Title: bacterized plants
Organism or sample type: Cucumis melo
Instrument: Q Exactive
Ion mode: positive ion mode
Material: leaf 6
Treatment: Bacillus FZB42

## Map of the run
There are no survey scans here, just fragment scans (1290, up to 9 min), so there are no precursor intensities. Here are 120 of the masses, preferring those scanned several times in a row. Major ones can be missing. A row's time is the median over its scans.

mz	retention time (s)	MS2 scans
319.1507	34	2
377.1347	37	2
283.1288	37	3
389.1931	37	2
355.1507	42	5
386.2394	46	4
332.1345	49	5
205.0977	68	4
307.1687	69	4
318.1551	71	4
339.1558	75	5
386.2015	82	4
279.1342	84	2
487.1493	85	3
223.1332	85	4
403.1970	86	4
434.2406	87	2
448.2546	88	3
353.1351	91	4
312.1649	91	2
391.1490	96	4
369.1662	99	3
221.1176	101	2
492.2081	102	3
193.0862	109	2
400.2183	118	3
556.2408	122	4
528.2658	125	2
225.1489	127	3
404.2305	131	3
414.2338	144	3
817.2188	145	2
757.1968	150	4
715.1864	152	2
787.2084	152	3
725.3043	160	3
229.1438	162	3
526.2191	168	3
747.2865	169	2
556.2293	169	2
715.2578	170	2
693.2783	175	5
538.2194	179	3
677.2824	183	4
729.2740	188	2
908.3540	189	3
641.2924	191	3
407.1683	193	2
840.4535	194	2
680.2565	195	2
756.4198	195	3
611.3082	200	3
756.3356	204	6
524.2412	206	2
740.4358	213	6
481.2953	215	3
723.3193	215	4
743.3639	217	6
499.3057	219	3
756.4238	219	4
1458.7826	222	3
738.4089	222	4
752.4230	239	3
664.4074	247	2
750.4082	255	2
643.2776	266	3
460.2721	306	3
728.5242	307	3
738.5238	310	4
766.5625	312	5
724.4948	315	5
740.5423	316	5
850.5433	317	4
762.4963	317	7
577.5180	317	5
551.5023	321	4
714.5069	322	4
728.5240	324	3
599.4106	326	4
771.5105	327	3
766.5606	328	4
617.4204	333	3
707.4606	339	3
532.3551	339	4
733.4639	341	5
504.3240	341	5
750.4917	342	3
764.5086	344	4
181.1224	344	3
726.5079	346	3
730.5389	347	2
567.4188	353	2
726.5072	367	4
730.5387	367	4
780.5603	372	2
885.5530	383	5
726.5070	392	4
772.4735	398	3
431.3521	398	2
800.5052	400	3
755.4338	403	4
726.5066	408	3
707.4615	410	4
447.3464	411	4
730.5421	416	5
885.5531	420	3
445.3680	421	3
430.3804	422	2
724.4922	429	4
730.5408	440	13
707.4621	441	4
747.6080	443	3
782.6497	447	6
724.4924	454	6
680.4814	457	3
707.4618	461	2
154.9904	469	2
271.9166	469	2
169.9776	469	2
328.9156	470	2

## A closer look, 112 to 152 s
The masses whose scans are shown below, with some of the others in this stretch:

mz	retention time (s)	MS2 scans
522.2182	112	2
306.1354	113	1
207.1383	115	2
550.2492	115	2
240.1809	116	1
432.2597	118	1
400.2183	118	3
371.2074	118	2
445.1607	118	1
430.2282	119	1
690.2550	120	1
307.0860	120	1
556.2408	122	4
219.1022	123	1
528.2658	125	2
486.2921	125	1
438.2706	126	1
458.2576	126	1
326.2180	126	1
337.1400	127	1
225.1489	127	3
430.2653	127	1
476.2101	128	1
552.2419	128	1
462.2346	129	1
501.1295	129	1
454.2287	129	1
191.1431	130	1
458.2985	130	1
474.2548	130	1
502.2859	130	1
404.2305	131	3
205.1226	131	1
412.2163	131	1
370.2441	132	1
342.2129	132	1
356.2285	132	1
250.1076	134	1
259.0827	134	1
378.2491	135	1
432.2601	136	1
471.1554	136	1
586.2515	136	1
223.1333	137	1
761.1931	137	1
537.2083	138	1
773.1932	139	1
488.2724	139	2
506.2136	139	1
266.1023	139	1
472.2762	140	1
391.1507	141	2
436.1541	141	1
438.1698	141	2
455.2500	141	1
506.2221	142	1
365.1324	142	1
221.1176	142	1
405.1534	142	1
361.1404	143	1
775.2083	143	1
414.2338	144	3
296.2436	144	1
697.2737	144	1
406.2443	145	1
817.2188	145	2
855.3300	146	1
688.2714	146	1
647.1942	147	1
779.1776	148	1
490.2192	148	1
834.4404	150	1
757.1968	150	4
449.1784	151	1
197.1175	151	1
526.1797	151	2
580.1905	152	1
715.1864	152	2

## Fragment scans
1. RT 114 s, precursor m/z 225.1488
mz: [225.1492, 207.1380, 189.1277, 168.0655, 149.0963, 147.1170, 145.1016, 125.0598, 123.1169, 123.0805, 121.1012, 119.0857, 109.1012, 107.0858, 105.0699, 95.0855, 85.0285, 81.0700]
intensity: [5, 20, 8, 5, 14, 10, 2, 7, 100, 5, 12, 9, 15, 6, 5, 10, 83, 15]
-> The ion is C13H21O3+. Estimated probability 1.00.
Assigned peaks:
  81.0700: C6H9+ (C7H12O3 lost)
  85.0285: C4H5O2+ (C9H16O lost)
  95.0855: C7H11+ (C6H10O3 lost)
  105.0699: C8H9+ (C5H12O3 lost)
  107.0858: C8H11+ (C5H10O3 lost)
  109.1012: C8H13+ (C5H8O3 lost)
  119.0857: C9H11+ (C4H10O3 lost)
  121.1012: C9H13+ (C4H8O3 lost)
  123.0805: C8H11O+ (C5H10O2 lost)
  123.1169: C9H15+ (C4H6O3 lost)
  125.0598: C7H9O2+ (C6H12O lost)
  147.1170: C11H15+ (C2H6O3 lost)
  149.0963: C10H13O+ (C3H8O2 lost)
  189.1277: C13H17O+ (2 H2O lost)
  207.1380: C13H19O2+ (H2O lost)
  225.1492: precursor

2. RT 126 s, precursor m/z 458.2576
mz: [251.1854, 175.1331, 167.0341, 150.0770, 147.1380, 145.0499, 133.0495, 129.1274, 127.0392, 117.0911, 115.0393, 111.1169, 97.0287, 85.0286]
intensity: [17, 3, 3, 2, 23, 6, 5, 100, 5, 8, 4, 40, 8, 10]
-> Formula candidates: C23H40NO6S+ 0.88. If right, neutral C23H39NO6S, [M+H]+. If C23H40NO6S+: assigned product ions: 251.1854 C12H27O5+, 147.1380 C8H19O2+, 145.0499 C6H9O4+, 133.0495 C5H9O4+, 129.1274 C8H17O+, 127.0392 C6H7O3+, 117.0911 C6H13O2+, 115.0393 C5H7O3+, 111.1169 C8H15+, 97.0287 C5H5O2+, 85.0286 C4H5O2+.

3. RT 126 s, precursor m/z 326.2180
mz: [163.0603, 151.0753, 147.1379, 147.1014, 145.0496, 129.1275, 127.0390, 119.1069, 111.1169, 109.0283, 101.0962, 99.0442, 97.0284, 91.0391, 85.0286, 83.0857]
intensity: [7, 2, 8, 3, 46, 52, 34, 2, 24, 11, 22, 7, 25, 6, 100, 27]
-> Ion formula probably C14H32NO7+. Estimated probability 0.78.
Assigned peaks:
  83.0857: C6H11+
  85.0286: C4H5O2+
  91.0391: C3H7O3+
  97.0284: C5H5O2+
  99.0442: C5H7O2+
  101.0962: C6H13O+
  109.0283: C6H5O2+
  111.1169: C8H15+
  127.0390: C6H7O3+
  129.1275: C8H17O+ (C6H15NO6 lost)
  145.0496: C6H9O4+
  147.1379: C8H19O2+ (C6H13NO5 lost)
  163.0603: C6H11O5+

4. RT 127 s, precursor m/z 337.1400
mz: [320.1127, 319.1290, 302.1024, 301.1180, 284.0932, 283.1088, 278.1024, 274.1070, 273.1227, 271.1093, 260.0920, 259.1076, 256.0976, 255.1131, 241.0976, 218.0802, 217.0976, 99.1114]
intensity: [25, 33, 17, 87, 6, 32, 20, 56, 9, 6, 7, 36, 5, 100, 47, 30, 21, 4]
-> The ion is C16H21N2O6+. Estimated probability 1.00.
Assigned peaks:
  217.0976: C12H13N2O2+ (C4H8O4 lost)
  241.0976: C14H13N2O2+
  255.1131: C15H15N2O2+
  256.0976: C15H14NO3+
  259.1076: C14H15N2O3+ (C2H6O3 lost)
  260.0920: C14H14NO4+ (C2H7NO2 lost)
  273.1227: C15H17N2O3+ (CH2O2 + H2O lost)
  274.1070: C15H16NO4+ (CH5NO2 lost)
  278.1024: C14H16NO5+ (C2H5NO lost)
  283.1088: C16H15N2O3+ (3 H2O lost)
  284.0932: C16H14NO4+ (2 H2O + NH3 lost)
  301.1180: C16H17N2O4+ (2 H2O lost)
  302.1024: C16H16NO5+ (H2O + NH3 lost)
  319.1290: C16H19N2O5+ (H2O lost)
  320.1127: C16H18NO6+ (NH3 lost)

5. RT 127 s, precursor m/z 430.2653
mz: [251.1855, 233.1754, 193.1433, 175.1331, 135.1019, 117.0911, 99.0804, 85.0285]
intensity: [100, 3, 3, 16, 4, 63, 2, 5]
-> Likely formula C18H36O10 ([M+NH4]+, ion C18H40NO10+). Estimated probability 0.99.
Assigned peaks:
  85.0285: C4H5O2+
  117.0911: C6H13O2+
  175.1331: C9H19O3+
  251.1855: C12H27O5+ (C6H13NO5 lost)

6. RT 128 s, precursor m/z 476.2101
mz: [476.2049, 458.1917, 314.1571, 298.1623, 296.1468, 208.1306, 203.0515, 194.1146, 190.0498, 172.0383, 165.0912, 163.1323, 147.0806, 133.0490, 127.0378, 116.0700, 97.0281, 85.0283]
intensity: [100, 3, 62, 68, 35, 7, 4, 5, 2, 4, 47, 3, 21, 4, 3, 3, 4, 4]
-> Losses from the precursor: C6H10O5 to 314.1571, C6H12O6 to 296.1468. Low-mass fragments fit 85.0283 C4H5O2+.

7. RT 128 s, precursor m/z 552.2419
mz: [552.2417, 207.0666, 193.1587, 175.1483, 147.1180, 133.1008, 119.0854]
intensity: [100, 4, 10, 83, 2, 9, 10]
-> Low-mass fragments fit 133.1008 C10H13+, 119.0854 C9H11+.

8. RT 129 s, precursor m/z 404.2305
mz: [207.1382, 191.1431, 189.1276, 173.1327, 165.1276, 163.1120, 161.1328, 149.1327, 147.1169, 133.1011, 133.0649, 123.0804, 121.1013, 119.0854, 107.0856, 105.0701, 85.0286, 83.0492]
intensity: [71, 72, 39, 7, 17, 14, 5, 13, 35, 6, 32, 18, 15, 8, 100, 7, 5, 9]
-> Likely formula C19H30O8 ([M+NH4]+, ion C19H34NO8+). Estimated probability 0.81.
Assigned peaks:
  83.0492: C5H7O+
  85.0286: C4H5O2+
  105.0701: C8H9+
  107.0856: C8H11+
  119.0854: C9H11+
  121.1013: C9H13+
  123.0804: C8H11O+
  133.0649: C9H9O+
  133.1011: C10H13+
  147.1169: C11H15+
  149.1327: C11H17+
  161.1328: C12H17+
  163.1120: C11H15O+
  165.1276: C11H17O+
  173.1327: C13H17+
  189.1276: C13H17O+
  191.1431: C13H19O+
  207.1382: C13H19O2+ (C6H15NO6 lost)

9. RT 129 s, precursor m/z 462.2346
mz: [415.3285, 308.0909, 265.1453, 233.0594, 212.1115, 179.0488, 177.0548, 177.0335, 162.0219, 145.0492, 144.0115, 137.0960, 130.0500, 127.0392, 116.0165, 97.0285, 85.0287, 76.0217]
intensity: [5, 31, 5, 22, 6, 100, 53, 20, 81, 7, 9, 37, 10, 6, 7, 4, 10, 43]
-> Likely formula C21H32O10 ([M+NH4]+, ion C21H36NO10+). A better scan would help confirm this. Estimated probability 0.88.
Candidates for C21H32O10 [M+NH4]+, with the chance of each:
  Cynaroside A, C=C1CCC2C(OC(=O)C2(O)CO)C2C1CC(OC1OC(CO)C(O)C(O)C1O)C2C (13%)
  CC1C(=O)CC23CC(=O)OC2(CC(O)C3C)C1(C)COC1OC(CO)C(O)C(O)C1O (3%)
  not listed (84%)
Assigned peaks:
  85.0287: C4H5O2+
  97.0285: C5H5O2+
  127.0392: C6H7O3+
  137.0960: C9H13O+
  145.0492: C6H9O4+
  177.0548: C10H9O3+
  179.0488: C13H7O+
  233.0594: C16H9O2+

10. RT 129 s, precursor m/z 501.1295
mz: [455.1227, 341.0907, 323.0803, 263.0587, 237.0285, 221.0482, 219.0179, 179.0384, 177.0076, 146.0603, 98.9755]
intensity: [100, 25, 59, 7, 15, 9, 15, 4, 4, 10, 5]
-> Losses from the precursor: CH2O2 to 455.1227. Formula candidates: C19H25N4O10S+ 0.53. If right, neutral C19H24N4O10S, [M+H]+. If C19H25N4O10S+: peaks explained: 455.1227 C18H23N4O8S+, 263.0587 C10H15O6S+, 237.0285 C5H9N4O5S+, 221.0482 C8H13O5S+, 146.0603 C9H8NO+, 98.9755 H3O4S+.

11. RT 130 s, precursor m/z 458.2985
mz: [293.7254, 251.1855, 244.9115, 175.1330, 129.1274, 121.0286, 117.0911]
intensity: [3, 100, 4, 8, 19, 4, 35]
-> Low-mass fragments fit 129.1274 C8H17O+, 117.0911 C6H13O2+.

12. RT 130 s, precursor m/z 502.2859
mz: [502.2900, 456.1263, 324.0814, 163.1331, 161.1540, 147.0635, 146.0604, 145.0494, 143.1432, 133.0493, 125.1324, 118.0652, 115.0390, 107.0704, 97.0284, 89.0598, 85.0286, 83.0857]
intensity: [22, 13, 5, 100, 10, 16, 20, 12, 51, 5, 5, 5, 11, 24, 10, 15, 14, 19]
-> Formula candidates: C21H44NO12+ 0.70. If right, neutral C21H40O12, [M+NH4]+. If C21H44NO12+: assigned product ions: 163.1331 C8H19O3+, 161.1540 C9H21O2+, 145.0494 C6H9O4+, 143.1432 C9H19O+, 133.0493 C5H9O4+, 125.1324 C9H17+, 115.0390 C5H7O3+, 107.0704 C4H11O3+, 97.0284 C5H5O2+, 89.0598 C4H9O2+, 85.0286 C4H5O2+, 83.0857 C6H11+.

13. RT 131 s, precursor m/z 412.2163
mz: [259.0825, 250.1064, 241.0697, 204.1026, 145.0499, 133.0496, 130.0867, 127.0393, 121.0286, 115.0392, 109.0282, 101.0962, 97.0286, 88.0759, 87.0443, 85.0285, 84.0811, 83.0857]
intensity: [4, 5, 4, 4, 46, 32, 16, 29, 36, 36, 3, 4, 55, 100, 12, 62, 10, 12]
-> Ion formula probably C17H34NO10+. A better scan would help confirm this. Estimated probability 0.54.
Assigned peaks:
  83.0857: C6H11+
  85.0285: C4H5O2+
  87.0443: C4H7O2+
  97.0286: C5H5O2+
  115.0392: C5H7O3+
  121.0286: C7H5O2+
  127.0393: C6H7O3+
  133.0496: C5H9O4+
  145.0499: C6H9O4+

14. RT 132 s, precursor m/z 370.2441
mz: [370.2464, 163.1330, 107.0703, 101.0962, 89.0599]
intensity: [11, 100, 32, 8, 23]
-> Formula candidates: C16H36NO8+ 0.79. If right, neutral C16H32O8, [M+NH4]+. If C16H36NO8+: peaks explained: 163.1330 C8H19O3+, 107.0703 C4H11O3+, 101.0962 C6H13O+, 89.0599 C4H9O2+.

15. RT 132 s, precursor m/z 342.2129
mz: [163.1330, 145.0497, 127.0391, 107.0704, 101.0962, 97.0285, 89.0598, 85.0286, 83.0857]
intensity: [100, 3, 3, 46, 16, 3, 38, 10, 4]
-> Likely CCCCOCCOCCOC1OC(CO)C(O)C(O)C1O or a close isomer (C14H28O8, [M+NH4]+). Estimated probability 0.74. Likely class: Organooxygen compounds.
Assigned peaks:
  85.0286: C4H5O2+
  89.0598: C4H9O2+
  101.0962: C6H13O+
  107.0704: C4H11O3+
  163.1330: C8H19O3+ (C6H13NO5 lost)

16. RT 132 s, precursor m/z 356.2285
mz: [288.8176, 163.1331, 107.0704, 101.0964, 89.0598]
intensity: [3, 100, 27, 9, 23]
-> Ion formula probably C15H34NO8+. Estimated probability 0.70.
Assigned peaks:
  89.0598: C4H9O2+
  101.0964: C6H13O+
  107.0704: C4H11O3+
  163.1331: C8H19O3+ (C7H15NO5 lost)

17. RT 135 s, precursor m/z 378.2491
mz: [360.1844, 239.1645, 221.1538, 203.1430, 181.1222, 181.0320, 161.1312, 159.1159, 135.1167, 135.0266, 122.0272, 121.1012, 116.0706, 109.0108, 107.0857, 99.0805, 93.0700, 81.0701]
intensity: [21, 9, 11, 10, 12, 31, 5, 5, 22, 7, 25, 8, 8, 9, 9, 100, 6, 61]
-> Ion formula probably C18H36NO7+. Estimated probability 0.61.
Assigned peaks:
  81.0701: C6H9+
  93.0700: C7H9+
  99.0805: C6H11O+
  107.0857: C8H11+
  121.1012: C9H13+
  135.1167: C10H15+
  181.1222: C11H17O2+
  203.1430: C14H19O+

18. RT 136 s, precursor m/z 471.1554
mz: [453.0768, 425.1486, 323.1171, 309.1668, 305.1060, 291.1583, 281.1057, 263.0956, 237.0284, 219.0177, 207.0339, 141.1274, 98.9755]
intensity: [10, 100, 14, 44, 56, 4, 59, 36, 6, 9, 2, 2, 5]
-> Losses from the precursor: CH2O2 to 425.1486. Formula candidates: C19H27N4O8S+ 0.20.

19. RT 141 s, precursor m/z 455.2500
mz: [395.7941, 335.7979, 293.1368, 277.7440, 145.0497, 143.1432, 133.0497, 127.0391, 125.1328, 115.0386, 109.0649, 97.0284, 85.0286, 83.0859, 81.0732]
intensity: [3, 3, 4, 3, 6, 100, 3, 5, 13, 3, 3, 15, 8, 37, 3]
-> Likely formula C20H38O11 ([M+H]+, ion C20H39O11+). Estimated probability 0.87. Likely class: Fatty Acyls.
Assigned peaks:
  83.0859: C6H11+
  85.0286: C4H5O2+
  97.0284: C5H5O2+
  125.1328: C9H17+
  127.0391: C6H7O3+
  143.1432: C9H19O+
  145.0497: C6H9O4+

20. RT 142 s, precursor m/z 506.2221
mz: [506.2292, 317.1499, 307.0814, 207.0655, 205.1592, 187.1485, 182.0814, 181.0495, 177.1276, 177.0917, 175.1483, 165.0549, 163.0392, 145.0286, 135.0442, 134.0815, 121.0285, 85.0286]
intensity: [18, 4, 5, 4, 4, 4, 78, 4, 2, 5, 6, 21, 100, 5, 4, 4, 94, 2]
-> Ion formula probably C22H36NO12+. A better scan would help confirm this. Estimated probability 0.70.
Assigned peaks:
  121.0285: C7H5O2+
  145.0286: C9H5O2+
  163.0392: C9H7O3+
  165.0549: C9H9O3+
  175.1483: C13H19+
  177.0917: C11H13O2+
  182.0814: C9H12NO3+
  187.1485: C14H19+
  506.2292: precursor

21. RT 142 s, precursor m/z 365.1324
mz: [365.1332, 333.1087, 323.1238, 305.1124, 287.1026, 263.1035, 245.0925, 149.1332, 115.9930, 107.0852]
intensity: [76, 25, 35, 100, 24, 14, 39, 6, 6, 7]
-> Likely formula C17H20N2O7 ([M+H]+, ion C17H21N2O7+). Estimated probability 0.88.
Assigned peaks:
  107.0852: C8H11+
  149.1332: C11H17+
  245.0925: C13H13N2O3+ (C4H8O4 lost)
  263.1035: C13H15N2O4+ (C4H6O3 lost)
  287.1026: C15H15N2O4+ (C2H6O3 lost)
  305.1124: C15H17N2O5+ (C2H4O2 lost)
  323.1238: C15H19N2O6+ (C2H2O lost)
  333.1087: C16H17N2O6+ (CH4O lost)
  365.1332: precursor

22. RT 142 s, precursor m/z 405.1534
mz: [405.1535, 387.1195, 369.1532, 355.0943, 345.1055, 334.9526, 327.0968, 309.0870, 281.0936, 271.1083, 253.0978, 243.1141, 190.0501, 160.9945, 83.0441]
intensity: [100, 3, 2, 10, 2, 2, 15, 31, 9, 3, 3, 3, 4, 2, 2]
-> Ion formula probably C19H26NaO8+. Another ion of the same compound would help confirm this.

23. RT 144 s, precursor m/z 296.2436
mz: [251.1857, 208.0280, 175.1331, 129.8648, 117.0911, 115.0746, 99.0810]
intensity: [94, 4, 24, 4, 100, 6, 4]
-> Tentatively CCOCC(C)OCC(C)OCC(C)OCC(C)O (C14H30O5, [M+NH4]+). Estimated probability 0.62. Likely class: Organooxygen compounds.
Candidates for C14H30O5 [M+NH4]+, with the chance of each:
  CCOCC(C)OCC(C)OCC(C)OCC(C)O (62%)
  2-[2-[2-(2-ethoxypropoxy)propoxy]propoxy]propan-1-ol, CCOC(C)COC(C)COC(C)COC(C)CO (6%)
  not listed (32%)
Assigned peaks:
  99.0810: C6H11O+
  115.0746: C6H11O2+
  117.0911: C6H13O2+
  251.1857: C12H27O5+ (C2H7N lost)

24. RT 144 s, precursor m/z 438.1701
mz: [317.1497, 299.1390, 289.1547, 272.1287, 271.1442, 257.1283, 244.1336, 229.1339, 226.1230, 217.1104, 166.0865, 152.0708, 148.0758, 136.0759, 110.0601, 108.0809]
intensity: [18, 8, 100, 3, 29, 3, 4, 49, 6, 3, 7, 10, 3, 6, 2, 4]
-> Formula candidates: C20H28N3O6S+ 0.72. If right, neutral C20H27N3O6S, [M+H]+. If C20H28N3O6S+: assigned ions: 317.1497 C17H21N2O4+, 299.1390 C17H19N2O3+, 289.1547 C16H21N2O3+, 271.1442 C16H19N2O2+, 229.1339 C14H17N2O+, 166.0865 C9H12NO2+, 152.0708 C8H10NO2+, 136.0759 C8H10NO+, 108.0809 C7H10N+.

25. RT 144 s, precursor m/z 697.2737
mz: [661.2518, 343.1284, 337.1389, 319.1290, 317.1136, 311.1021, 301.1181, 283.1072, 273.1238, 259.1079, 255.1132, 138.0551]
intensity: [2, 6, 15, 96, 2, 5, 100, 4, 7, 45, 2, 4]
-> Formula candidates: C37H42N2NaO10+ 0.27.

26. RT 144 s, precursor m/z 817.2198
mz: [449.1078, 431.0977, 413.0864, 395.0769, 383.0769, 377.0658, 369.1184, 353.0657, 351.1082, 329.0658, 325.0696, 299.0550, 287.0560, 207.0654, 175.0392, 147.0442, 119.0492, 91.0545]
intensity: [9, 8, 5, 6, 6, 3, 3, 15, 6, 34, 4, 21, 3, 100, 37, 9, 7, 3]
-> [M+H]+ of C38H40O20; a weak lead is 7-O-(6-sinapoylglucosyl)isoorientin, COc1cc(C=CC(=O)OCC2OC(Oc3cc4oc(-c5ccc(O)c(O)c5)cc(=O)c4c(O)c3C3OC(CO)C(O)C(O)C3O)C(O)C(O)C2O)cc(OC)c1O or something close to it. Estimated probability 0.53. Likely class: Flavonoids.
Candidates for C38H40O20 [M+H]+, with the chance of each:
  7-O-(6-sinapoylglucosyl)isoorientin, COc1cc(C=CC(=O)OCC2OC(Oc3cc4oc(-c5ccc(O)c(O)c5)cc(=O)c4c(O)c3C3OC(CO)C(O)C(O)C3O)C(O)C(O)C2O)cc(OC)c1O (27%)
  not listed (73%)
Assigned peaks:
  119.0492: C8H7O+
  147.0442: C9H7O2+
  175.0392: C10H7O3+
  207.0654: C11H11O4+
  299.0550: C16H11O6+
  329.0658: C17H13O7+
  351.1082: C17H19O8+
  353.0657: C19H13O7+
  383.0769: C20H15O8+
  395.0769: C21H15O8+
  413.0864: C21H17O9+
  431.0977: C21H19O10+
  449.1078: C21H21O11+

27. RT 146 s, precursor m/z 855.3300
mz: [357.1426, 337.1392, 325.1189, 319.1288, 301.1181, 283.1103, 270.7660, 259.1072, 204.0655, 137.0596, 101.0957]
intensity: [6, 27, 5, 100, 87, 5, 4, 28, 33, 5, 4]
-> Ion formula probably C41H51N4O16+. Estimated probability 0.77.
Assigned peaks:
  137.0596: C8H9O2+
  204.0655: C11H10NO3+
  259.1072: C14H15N2O3+
  301.1181: C16H17N2O4+
  319.1288: C16H19N2O5+
  325.1189: C18H17N2O4+
  337.1392: C16H21N2O6+

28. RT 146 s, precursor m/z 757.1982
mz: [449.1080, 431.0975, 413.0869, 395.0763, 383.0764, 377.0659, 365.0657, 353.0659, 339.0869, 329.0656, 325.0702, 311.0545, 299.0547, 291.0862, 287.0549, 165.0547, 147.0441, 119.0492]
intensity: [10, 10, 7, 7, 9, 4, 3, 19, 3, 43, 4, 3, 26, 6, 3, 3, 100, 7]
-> Isoorientin 2''-[p-coumaroyl-(->6)-glucoside], O=C(C=Cc1ccc(O)cc1)OCC1OC(OC2C(c3c(O)cc4oc(-c5ccc(O)c(O)c5)cc(=O)c4c3O)OC(CO)C(O)C2O)C(O)C(O)C1O or a close isomer (C36H36O18, [M+H]+). Estimated probability 0.99. Likely class: Flavonoids.
Candidates for C36H36O18 [M+H]+, with the chance of each:
  Isoorientin 2''-[p-coumaroyl-(->6)-glucoside], O=C(C=Cc1ccc(O)cc1)OCC1OC(OC2C(c3c(O)cc4oc(-c5ccc(O)c(O)c5)cc(=O)c4c3O)OC(CO)C(O)C2O)C(O)C(O)C1O (10%)
  O=C(C=Cc1ccc(O)cc1)OCC1OC(Oc2cc3oc(-c4ccc(O)c(O)c4)cc(=O)c3c(O)c2C2OC(CO)C(O)C(O)C2O)C(O)C(O)C1O (in silico) (7%)
  not listed (83%)
Assigned peaks:
  119.0492: C8H7O+
  147.0441: C9H7O2+
  291.0862: C15H15O6+
  299.0547: C16H11O6+
  325.0702: C18H13O6+
  329.0656: C17H13O7+
  353.0659: C19H13O7+
  383.0764: C20H15O8+
  395.0763: C21H15O8+
  413.0869: C21H17O9+
  431.0975: C21H19O10+
  449.1080: C21H21O11+

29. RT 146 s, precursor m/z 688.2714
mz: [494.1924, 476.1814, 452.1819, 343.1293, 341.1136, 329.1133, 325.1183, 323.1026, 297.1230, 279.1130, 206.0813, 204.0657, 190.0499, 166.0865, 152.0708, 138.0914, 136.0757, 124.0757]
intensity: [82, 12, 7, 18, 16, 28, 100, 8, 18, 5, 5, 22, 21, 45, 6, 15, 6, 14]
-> Likely formula C33H41N3O13 ([M+H]+, ion C33H42N3O13+). Estimated probability 0.72.
Assigned peaks:
  124.0757: C7H10NO+
  136.0757: C8H10NO+
  138.0914: C8H12NO+
  152.0708: C8H10NO2+
  166.0865: C9H12NO2+
  190.0499: C10H8NO3+
  204.0657: C11H10NO3+
  206.0813: C11H12NO3+
  279.1130: C17H15N2O2+
  297.1230: C17H17N2O3+
  323.1026: C18H15N2O4+
  325.1183: C18H17N2O4+
  329.1133: C17H17N2O5+
  341.1136: C18H17N2O5+
  343.1293: C18H19N2O5+
  452.1819: C24H26N3O6+
  476.1814: C26H26N3O6+
  494.1924: C26H28N3O7+ (C7H14O6 lost)

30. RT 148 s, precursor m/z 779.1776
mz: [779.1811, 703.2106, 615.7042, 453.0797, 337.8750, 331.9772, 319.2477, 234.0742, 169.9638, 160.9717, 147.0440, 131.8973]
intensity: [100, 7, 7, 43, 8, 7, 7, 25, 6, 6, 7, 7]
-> Appears at about the same time as scan 28, and together they fit one molecule, C36H36O18, as [M+H]+ there and [M+Na]+ here. Without that clue: [M+Na]+ of C36H36O18; a weak lead is Isovitexin 7-O-(6'''-caffeoyl)-glucopyranoside, O=C(C=Cc1ccc(O)c(O)c1)OCC1OC(Oc2cc3oc(-c4ccc(O)cc4)cc(=O)c3c(O)c2C2OC(CO)C(O)C(O)C2O)C(O)C(O)C1O or something close to it. A better scan would help confirm this. Estimated probability 0.51.
Candidates for C36H36O18 [M+Na]+, with the chance of each:
  Isovitexin 7-O-(6'''-caffeoyl)-glucopyranoside, O=C(C=Cc1ccc(O)c(O)c1)OCC1OC(Oc2cc3oc(-c4ccc(O)cc4)cc(=O)c3c(O)c2C2OC(CO)C(O)C(O)C2O)C(O)C(O)C1O (9%)
  O=C(C=Cc1ccc(O)c(O)c1)OCC1OC(OC2C(c3c(O)cc4oc(-c5ccc(O)cc5)cc(=O)c4c3O)OC(CO)C(O)C2O)C(O)C(O)C1O (5%)
  not listed (86%)
Assigned peaks:
  147.0440: C9H7O2+
  160.9717: C4HO7+
  453.0797: C21H18NaO10+
  779.1811: precursor

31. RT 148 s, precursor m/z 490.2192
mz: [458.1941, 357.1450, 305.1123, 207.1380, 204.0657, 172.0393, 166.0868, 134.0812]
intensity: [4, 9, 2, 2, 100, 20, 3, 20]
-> Low-mass fragments fit 134.0812 C5H12NO3+. Formula candidates: C24H32N3O8+ 0.47.

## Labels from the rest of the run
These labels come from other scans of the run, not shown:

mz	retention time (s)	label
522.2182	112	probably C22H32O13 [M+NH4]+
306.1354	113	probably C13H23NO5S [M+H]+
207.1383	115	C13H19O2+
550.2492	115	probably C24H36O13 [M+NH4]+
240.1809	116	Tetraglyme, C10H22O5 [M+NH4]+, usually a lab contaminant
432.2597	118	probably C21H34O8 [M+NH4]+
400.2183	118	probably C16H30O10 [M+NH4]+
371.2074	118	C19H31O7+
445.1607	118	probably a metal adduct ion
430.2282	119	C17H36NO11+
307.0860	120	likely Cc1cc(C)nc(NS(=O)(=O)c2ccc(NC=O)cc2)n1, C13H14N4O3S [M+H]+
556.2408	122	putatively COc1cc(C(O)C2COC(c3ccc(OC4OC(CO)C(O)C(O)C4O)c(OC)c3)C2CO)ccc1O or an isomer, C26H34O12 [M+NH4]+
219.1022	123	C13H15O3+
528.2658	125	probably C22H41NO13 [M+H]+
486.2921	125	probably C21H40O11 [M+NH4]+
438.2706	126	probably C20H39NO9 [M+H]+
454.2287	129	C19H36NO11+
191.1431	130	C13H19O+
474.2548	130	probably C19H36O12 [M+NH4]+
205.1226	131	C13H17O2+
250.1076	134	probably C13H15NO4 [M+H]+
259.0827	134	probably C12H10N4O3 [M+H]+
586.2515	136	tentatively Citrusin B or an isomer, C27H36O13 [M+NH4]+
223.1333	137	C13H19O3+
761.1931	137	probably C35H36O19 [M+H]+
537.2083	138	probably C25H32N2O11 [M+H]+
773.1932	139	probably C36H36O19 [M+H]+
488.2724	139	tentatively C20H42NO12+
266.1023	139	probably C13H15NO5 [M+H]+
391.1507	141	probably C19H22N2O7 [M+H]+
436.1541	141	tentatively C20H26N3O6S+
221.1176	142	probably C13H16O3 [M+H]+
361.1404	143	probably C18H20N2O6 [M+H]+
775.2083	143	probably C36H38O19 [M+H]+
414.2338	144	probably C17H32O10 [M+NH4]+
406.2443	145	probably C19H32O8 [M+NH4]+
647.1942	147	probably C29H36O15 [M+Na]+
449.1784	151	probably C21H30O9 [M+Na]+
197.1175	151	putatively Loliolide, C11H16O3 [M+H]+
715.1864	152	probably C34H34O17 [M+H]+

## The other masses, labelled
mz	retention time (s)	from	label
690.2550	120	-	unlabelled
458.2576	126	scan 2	unlabelled
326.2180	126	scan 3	tentatively C14H32NO7+
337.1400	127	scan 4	C16H21N2O6+
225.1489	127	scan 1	C13H21O3+
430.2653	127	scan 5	probably C18H36O10 [M+NH4]+
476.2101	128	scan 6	unlabelled
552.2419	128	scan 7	unlabelled
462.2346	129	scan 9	probably C21H32O10 [M+NH4]+
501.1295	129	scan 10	unlabelled
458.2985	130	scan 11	unlabelled
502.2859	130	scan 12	unlabelled
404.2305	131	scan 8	probably C19H30O8 [M+NH4]+
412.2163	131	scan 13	tentatively C17H34NO10+
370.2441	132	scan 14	unlabelled
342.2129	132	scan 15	likely CCCCOCCOCCOC1OC(CO)C(O)C(O)C1O or an isomer, C14H28O8 [M+NH4]+, usually a lab contaminant
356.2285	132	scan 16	tentatively C15H34NO8+
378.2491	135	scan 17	tentatively C18H36NO7+
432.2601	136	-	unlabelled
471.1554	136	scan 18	unlabelled
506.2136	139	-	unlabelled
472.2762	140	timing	probably [M+NH4]+ of the molecule that gives 455.2500 (C20H38O11)
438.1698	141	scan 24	unlabelled
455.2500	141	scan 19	probably C20H38O11 [M+H]+
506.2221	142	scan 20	tentatively C22H36NO12+
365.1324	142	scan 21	probably C17H20N2O7 [M+H]+
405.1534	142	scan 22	tentatively C19H26NaO8+
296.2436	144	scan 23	tentatively CCOCC(C)OCC(C)OCC(C)OCC(C)O, C14H30O5 [M+NH4]+, usually a lab contaminant
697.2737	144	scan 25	unlabelled
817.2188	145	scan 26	tentatively 7-O-(6-sinapoylglucosyl)isoorientin or an isomer, C38H40O20 [M+H]+
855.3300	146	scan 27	tentatively C41H51N4O16+
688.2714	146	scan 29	probably C33H41N3O13 [M+H]+
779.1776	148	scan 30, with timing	tentatively Isovitexin 7-O-(6'''-caffeoyl)-glucopyranoside or an isomer, C36H36O18 [M+Na]+, though it may just be [M+Na]+ of the molecule that gives 757.1968 (C36H36O18)
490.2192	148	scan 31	unlabelled
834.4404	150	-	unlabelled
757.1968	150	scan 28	Isoorientin 2''-[p-coumaroyl-(->6)-glucoside] or an isomer, C36H36O18 [M+H]+
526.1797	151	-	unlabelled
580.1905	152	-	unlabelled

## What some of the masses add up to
- At 141 s, 2 masses probably come from one molecule, C20H38O11: 455.2500 [M+H]+ and 472.2762 [M+NH4]+.